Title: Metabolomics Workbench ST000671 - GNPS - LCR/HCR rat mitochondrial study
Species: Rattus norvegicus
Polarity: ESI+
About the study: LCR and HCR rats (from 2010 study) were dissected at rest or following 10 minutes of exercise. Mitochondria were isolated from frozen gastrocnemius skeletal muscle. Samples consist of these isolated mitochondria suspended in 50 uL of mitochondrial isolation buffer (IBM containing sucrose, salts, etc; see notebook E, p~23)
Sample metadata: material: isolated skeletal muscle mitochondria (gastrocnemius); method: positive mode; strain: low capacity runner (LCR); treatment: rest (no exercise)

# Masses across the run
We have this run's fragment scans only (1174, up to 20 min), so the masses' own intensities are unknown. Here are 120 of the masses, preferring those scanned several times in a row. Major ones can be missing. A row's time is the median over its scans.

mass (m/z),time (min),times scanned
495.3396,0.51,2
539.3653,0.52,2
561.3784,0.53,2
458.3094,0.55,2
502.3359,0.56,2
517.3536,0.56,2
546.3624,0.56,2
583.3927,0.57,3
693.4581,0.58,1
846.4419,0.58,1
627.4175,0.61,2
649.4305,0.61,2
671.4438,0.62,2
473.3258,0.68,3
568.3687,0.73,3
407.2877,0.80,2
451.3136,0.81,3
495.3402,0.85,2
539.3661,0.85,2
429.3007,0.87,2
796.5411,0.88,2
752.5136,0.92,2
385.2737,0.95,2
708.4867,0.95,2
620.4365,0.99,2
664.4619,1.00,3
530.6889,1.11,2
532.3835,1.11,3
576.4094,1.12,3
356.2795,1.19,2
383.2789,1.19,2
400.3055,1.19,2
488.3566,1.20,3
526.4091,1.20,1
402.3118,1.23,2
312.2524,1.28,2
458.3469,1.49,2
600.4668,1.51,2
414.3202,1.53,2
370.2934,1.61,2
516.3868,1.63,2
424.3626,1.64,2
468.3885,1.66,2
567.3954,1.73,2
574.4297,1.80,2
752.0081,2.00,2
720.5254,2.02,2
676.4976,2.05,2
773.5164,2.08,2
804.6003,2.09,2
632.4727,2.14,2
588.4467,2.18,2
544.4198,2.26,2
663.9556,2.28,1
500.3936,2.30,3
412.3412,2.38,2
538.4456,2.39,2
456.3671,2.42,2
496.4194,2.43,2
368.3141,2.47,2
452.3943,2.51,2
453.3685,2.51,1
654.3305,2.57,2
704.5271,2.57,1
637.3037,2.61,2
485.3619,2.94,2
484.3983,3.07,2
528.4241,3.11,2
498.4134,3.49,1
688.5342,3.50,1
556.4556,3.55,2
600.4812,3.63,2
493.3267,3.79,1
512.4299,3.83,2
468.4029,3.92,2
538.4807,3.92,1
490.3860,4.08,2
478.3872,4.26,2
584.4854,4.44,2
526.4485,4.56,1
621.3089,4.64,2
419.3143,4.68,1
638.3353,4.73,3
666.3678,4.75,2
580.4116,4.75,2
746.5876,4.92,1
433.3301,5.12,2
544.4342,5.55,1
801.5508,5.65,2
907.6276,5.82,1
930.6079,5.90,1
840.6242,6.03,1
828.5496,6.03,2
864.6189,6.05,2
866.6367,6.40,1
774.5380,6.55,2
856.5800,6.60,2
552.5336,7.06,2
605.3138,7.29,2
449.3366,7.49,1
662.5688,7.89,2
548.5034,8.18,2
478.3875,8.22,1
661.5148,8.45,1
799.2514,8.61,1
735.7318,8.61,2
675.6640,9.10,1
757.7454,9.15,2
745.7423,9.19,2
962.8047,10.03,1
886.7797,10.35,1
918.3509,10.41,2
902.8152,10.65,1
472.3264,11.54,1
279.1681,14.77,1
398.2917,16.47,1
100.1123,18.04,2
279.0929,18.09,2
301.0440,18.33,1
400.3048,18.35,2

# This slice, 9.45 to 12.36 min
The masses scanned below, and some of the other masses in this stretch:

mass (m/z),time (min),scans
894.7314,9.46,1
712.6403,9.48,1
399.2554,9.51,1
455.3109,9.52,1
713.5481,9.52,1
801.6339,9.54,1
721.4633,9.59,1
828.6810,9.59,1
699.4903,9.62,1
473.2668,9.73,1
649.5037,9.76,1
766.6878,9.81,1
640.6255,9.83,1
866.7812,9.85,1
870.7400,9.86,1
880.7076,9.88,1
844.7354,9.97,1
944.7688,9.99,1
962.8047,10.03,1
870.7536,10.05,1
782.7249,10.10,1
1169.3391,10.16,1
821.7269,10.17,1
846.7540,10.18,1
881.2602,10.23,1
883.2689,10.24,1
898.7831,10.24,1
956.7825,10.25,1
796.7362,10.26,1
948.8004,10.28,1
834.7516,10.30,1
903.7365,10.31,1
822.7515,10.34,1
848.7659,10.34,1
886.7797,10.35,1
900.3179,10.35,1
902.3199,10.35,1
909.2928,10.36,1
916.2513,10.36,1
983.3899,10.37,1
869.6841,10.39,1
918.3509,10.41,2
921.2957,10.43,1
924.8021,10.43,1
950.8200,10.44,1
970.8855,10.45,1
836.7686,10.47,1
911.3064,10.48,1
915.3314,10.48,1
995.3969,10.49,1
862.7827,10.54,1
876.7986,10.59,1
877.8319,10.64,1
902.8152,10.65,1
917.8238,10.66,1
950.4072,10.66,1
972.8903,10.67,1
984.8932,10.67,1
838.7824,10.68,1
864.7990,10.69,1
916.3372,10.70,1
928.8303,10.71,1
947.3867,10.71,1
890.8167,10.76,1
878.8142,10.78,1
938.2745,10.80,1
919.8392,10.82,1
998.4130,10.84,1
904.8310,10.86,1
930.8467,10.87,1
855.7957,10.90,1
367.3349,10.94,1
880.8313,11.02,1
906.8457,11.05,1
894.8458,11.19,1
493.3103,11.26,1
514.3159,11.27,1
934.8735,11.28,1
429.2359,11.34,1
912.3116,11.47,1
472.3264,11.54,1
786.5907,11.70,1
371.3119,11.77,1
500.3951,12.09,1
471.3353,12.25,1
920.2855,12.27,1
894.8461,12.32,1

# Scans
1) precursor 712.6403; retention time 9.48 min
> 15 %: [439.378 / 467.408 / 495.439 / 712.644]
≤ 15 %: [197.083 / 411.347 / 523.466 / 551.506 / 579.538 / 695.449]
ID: Peaks explained: 495.439 C31H59O4+, 467.408 C29H55O4+, 439.378 C27H51O4+. Lipid: TG 40:0 (C43H82O6, [M+NH4]+). Only the total of carbons and double bonds is known.

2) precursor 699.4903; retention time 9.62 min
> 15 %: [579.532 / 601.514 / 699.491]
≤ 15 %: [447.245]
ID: Ion C37H73NaO8P+, likely [M+Na]+ of C37H73O8P; structure open.

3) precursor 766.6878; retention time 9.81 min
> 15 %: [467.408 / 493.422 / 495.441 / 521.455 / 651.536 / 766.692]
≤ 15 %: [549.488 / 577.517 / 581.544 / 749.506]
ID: triacylglycerol; TG 44:1; C47H88O6; [M+NH4]+.

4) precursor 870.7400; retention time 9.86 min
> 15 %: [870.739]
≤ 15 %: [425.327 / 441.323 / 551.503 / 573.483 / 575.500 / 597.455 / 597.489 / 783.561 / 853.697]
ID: Best ion formula, uncertain: C55H98NO6+.

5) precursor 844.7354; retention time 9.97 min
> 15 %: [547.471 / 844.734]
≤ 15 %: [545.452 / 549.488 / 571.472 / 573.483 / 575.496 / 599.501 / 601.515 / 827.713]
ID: Lipid: TG 50:4 (C53H94O6, [M+NH4]+).

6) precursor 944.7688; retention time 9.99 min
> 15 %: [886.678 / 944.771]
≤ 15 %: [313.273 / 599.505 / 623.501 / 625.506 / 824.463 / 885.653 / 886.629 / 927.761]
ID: Composition C61H102NO6+; not identified further.

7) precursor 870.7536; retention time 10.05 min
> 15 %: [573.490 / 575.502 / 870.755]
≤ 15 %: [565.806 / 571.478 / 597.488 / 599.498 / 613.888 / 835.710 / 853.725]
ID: Composition C55H100NO6+; not identified further.

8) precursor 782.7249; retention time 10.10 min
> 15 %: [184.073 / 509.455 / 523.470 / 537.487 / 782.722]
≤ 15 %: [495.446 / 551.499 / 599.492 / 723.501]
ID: triacylglycerol; TG 45:0; C48H92O6; [M+NH4]+. Only the total of carbons and double bonds is known.

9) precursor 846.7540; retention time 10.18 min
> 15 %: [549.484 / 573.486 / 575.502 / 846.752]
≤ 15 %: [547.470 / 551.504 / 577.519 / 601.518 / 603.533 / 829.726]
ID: Fragments: 575.502 C37H67O4+, 573.486 C37H65O4+. [M+NH4]+ of TG 50:3, C53H96O6 (rule-based lipid annotation).

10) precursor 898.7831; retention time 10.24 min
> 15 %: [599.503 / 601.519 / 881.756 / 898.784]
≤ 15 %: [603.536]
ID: Level 3: TG 54:5 | C57H100O6 | [M+NH4]+. Sum composition; the individual chains are not resolved.

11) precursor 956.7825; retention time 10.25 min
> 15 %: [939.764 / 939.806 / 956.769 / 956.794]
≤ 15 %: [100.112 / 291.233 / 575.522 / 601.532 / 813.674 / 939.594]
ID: Assigned ions: 939.764 C59H103O8+, 575.522 C41H67O+. Best ion formula, uncertain: C59H106NO8+.

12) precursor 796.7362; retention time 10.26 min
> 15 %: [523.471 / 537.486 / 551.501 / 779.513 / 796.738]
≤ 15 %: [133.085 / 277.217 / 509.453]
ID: Fragments: 551.501 C35H67O4+, 537.486 C34H65O4+, 523.471 C33H63O4+, 277.217 C18H29O2+. [M+NH4]+ of TG 46:0, C49H94O6 (rule-based lipid annotation).

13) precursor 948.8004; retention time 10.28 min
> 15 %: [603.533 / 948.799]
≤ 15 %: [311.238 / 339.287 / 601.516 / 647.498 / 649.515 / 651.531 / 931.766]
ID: Composition C61H106NO6+; not identified further. This scan alone may not settle the call.

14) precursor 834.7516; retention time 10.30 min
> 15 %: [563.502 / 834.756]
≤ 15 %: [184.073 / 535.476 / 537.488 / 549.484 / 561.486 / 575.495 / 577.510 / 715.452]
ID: Precursor ion composition C52H100NO6+; no structure assigned.

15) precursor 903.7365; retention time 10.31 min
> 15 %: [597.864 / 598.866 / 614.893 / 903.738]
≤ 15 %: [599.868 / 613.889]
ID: Elutes with scan 10, and together they fit one molecule, C57H100O6, as [M+NH4]+ there and [M+Na]+ here. The ion is then C57H100NaO6+.

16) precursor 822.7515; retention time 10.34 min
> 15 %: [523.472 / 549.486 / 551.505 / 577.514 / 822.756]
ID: [M+NH4]+ of TG 48:1, C51H96O6 (rule-based lipid annotation). Sum composition; the individual chains are not resolved.

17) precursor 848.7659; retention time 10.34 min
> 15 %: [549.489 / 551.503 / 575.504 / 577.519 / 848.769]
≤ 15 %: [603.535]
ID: Fragment formulas: 577.519 C37H69O4+, 575.504 C37H67O4+, 551.503 C35H67O4+, 549.489 C35H65O4+. Lipid: TG 50:2 (C53H98O6, [M+NH4]+).

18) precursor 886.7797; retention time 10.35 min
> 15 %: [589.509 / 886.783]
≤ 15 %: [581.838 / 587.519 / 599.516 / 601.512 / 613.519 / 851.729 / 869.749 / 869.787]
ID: Composition C56H104NO6+; not identified further.

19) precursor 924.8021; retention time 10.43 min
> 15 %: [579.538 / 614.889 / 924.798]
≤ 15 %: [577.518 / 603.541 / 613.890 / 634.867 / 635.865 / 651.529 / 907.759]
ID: Composition C59H106NO6+; not identified further.

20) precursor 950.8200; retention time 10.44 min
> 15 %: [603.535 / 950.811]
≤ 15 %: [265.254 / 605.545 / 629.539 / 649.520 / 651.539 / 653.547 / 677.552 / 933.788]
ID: No confident match or formula.

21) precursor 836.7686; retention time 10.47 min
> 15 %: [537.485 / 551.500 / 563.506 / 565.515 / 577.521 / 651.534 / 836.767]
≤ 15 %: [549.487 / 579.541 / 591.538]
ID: Fragments: 577.521 C37H69O4+, 563.506 C36H67O4+, 549.487 C35H65O4+, 537.485 C34H65O4+. [M+NH4]+ of TG 49:1, C52H98O6 (rule-based lipid annotation). Only the total of carbons and double bonds is known.

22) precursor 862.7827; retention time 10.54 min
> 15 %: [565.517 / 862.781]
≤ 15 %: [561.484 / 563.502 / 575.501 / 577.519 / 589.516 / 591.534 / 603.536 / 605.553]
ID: triacylglycerol; TG 51:2; C54H100O6; [M+NH4]+. Only the total of carbons and double bonds is known.

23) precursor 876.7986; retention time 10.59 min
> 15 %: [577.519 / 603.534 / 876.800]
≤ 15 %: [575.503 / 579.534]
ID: Lipid: TG 52:2 (C55H102O6, [M+NH4]+).

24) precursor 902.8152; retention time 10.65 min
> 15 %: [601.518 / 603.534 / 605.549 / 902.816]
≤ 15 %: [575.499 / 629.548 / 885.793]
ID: Lipid: TG 54:3 (C57H104O6, [M+NH4]+). Only the total of carbons and double bonds is known.

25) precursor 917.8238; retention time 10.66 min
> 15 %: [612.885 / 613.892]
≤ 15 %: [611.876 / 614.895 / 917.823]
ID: Composition C57H109N2O6+; not identified further. Another ion of the same compound would help confirm this. Much of the strong signal is not assigned to this ion.

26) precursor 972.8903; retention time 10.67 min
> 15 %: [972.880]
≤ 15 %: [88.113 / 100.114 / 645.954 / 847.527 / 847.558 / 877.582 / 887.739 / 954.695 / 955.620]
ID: Best ion formula, uncertain: C62H118NO6+. This scan alone may not settle the call.

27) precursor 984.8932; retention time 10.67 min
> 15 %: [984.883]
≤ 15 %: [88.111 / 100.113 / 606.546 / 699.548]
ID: Best ion formula, uncertain: C63H118NO6+.

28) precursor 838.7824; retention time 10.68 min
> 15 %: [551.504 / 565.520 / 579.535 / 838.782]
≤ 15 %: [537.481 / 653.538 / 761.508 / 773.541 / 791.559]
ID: triacylglycerol; TG 49:0; C52H100O6; [M+NH4]+.

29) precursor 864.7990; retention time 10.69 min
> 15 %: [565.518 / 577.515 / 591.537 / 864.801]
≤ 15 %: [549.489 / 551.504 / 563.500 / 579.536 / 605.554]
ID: Level 3: TG 51:1 | C54H102O6 | [M+NH4]+.

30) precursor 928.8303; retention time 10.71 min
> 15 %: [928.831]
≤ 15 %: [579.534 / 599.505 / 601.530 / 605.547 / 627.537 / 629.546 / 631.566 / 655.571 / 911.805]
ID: Composition C59H110NO6+; not identified further. Class: Glycerolipids.

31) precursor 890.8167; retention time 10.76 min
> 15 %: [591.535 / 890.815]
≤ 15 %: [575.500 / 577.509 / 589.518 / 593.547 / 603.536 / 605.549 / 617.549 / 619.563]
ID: Peaks explained: 617.549 C40H73O4+, 605.549 C39H73O4+, 603.536 C39H71O4+, 591.535 C38H71O4+, 589.518 C38H69O4+. Composition C56H108NO6+; not identified further.

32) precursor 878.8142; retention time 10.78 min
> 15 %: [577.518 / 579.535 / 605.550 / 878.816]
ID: Level 3: TG 52:1 | C55H104O6 | [M+NH4]+. Only the total of carbons and double bonds is known.

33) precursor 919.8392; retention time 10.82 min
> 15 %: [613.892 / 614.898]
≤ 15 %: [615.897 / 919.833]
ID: Composition C57H111N2O6+; not identified further. Another ion of the same compound would help confirm this. Much of the strong signal is not assigned to this ion.

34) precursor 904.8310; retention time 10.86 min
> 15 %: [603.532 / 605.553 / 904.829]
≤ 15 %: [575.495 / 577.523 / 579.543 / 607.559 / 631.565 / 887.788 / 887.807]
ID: Level 3: TG 54:2 | C57H106O6 | [M+NH4]+. Sum composition; the individual chains are not resolved.

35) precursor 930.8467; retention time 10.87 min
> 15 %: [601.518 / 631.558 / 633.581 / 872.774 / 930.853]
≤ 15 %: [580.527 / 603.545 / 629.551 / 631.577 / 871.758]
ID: Peaks explained: 872.774 C55H102NO6+, 601.518 C39H69O4+. Composition C59H112NO6+; not identified further. Class: Glycerolipids.

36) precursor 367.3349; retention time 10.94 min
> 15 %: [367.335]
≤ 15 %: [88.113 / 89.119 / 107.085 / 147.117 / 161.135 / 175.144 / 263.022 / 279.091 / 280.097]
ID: Small ions: 147.117 C11H15+, 107.085 C8H11+, 88.113 C5H14N+.

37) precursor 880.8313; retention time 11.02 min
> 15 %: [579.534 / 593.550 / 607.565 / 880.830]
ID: [M+NH4]+ of TG 52:0, C55H106O6 (rule-based lipid annotation).

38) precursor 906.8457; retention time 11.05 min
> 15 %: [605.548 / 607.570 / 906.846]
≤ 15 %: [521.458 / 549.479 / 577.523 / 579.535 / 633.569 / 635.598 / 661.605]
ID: Composition C57H112NO6+; not identified further. Class: Glycerolipids.

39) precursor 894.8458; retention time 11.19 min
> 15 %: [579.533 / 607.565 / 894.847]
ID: Fragment formulas: 607.565 C39H75O4+, 579.533 C37H71O4+. Ion C56H112NO6+, likely [M+NH4]+ of C56H108O6; structure open. Class: Glycerolipids.

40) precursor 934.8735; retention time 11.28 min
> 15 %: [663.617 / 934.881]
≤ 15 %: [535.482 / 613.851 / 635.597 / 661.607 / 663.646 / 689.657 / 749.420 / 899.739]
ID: Best ion formula, uncertain: C59H116NO6+.

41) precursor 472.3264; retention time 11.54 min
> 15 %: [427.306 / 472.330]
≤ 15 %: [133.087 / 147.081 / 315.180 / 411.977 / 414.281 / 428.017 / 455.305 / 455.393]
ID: Mass differences fit CH3NO to 427.306. Small ions: 133.087 C6H13O3+.

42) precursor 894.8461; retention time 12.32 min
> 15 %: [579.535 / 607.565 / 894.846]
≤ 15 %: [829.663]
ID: Ion C56H112NO6+, likely [M+NH4]+ of C56H108O6; structure open.

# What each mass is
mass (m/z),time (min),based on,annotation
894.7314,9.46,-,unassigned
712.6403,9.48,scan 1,"TG 40:0, C43H82O6 [M+NH4]+"
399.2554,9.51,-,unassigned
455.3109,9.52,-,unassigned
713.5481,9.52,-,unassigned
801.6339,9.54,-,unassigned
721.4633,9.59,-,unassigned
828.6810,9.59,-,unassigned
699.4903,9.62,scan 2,probably C37H73O8P [M+Na]+
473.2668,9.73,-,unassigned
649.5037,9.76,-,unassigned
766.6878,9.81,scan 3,"TG 44:1, C47H88O6 [M+NH4]+"
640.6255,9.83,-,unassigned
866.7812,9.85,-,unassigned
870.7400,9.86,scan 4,perhaps an isotope peak of C55H98NO6+
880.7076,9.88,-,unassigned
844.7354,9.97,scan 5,"TG 50:4, C53H94O6 [M+NH4]+"
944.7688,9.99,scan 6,probably C61H102NO6+
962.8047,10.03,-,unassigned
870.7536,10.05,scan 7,C55H100NO6+
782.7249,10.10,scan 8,"TG 45:0, C48H92O6 [M+NH4]+"
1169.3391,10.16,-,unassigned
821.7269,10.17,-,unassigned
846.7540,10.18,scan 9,"TG 50:3, C53H96O6 [M+NH4]+"
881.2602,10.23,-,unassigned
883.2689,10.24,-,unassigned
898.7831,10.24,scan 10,"TG 54:5, C57H100O6 [M+NH4]+"
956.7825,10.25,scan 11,tentatively C59H106NO8+
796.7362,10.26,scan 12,"TG 46:0, C49H94O6 [M+NH4]+"
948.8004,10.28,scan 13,probably C61H106NO6+
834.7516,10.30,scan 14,C52H100NO6+
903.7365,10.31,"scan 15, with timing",probably [M+Na]+ of the molecule that gives 898.7831 (TG 54:5)
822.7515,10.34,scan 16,"TG 48:1, C51H96O6 [M+NH4]+"
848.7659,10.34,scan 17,"TG 50:2, C53H98O6 [M+NH4]+"
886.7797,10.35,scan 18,C56H104NO6+
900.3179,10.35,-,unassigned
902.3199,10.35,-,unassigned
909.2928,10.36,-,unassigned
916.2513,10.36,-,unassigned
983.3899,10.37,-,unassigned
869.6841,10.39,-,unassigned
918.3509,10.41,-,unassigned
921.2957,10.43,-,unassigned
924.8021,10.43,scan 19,probably C59H106NO6+
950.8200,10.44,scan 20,unassigned
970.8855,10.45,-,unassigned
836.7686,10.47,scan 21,"TG 49:1, C52H98O6 [M+NH4]+"
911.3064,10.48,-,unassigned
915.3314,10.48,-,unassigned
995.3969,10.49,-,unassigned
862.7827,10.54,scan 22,"TG 51:2, C54H100O6 [M+NH4]+"
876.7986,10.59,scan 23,"TG 52:2, C55H102O6 [M+NH4]+"
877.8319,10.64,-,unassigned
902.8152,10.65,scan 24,"TG 54:3, C57H104O6 [M+NH4]+"
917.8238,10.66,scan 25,probably C57H109N2O6+ (the spectrum may be mixed)
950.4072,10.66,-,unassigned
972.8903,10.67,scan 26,tentatively C62H118NO6+
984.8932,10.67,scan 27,tentatively C63H118NO6+
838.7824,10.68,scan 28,"TG 49:0, C52H100O6 [M+NH4]+"
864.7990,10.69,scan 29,"TG 51:1, C54H102O6 [M+NH4]+"
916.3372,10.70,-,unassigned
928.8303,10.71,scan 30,C59H110NO6+
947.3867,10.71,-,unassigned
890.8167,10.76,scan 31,C56H108NO6+
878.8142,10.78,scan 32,"TG 52:1, C55H104O6 [M+NH4]+"
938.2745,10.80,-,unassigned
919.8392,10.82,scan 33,probably C57H111N2O6+ (the spectrum may be mixed)
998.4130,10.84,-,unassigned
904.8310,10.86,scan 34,"TG 54:2, C57H106O6 [M+NH4]+"
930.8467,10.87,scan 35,C59H112NO6+
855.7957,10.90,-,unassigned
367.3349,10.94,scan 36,unassigned
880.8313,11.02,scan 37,"TG 52:0, C55H106O6 [M+NH4]+"
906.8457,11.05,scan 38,C57H112NO6+
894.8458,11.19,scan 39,probably C56H108O6 [M+NH4]+
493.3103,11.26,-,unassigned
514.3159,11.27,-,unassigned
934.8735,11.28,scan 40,tentatively C59H116NO6+
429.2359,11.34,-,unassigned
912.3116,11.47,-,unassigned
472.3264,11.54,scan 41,unassigned
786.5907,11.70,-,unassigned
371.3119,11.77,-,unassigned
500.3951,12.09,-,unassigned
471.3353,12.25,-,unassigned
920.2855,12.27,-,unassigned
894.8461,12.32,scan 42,probably C56H108O6 [M+NH4]+

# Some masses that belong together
- At 10.24 min, 2 masses probably come from one molecule, TG 54:5 (C57H100O6): 898.7831 [M+NH4]+ and 903.7365 [M+Na]+.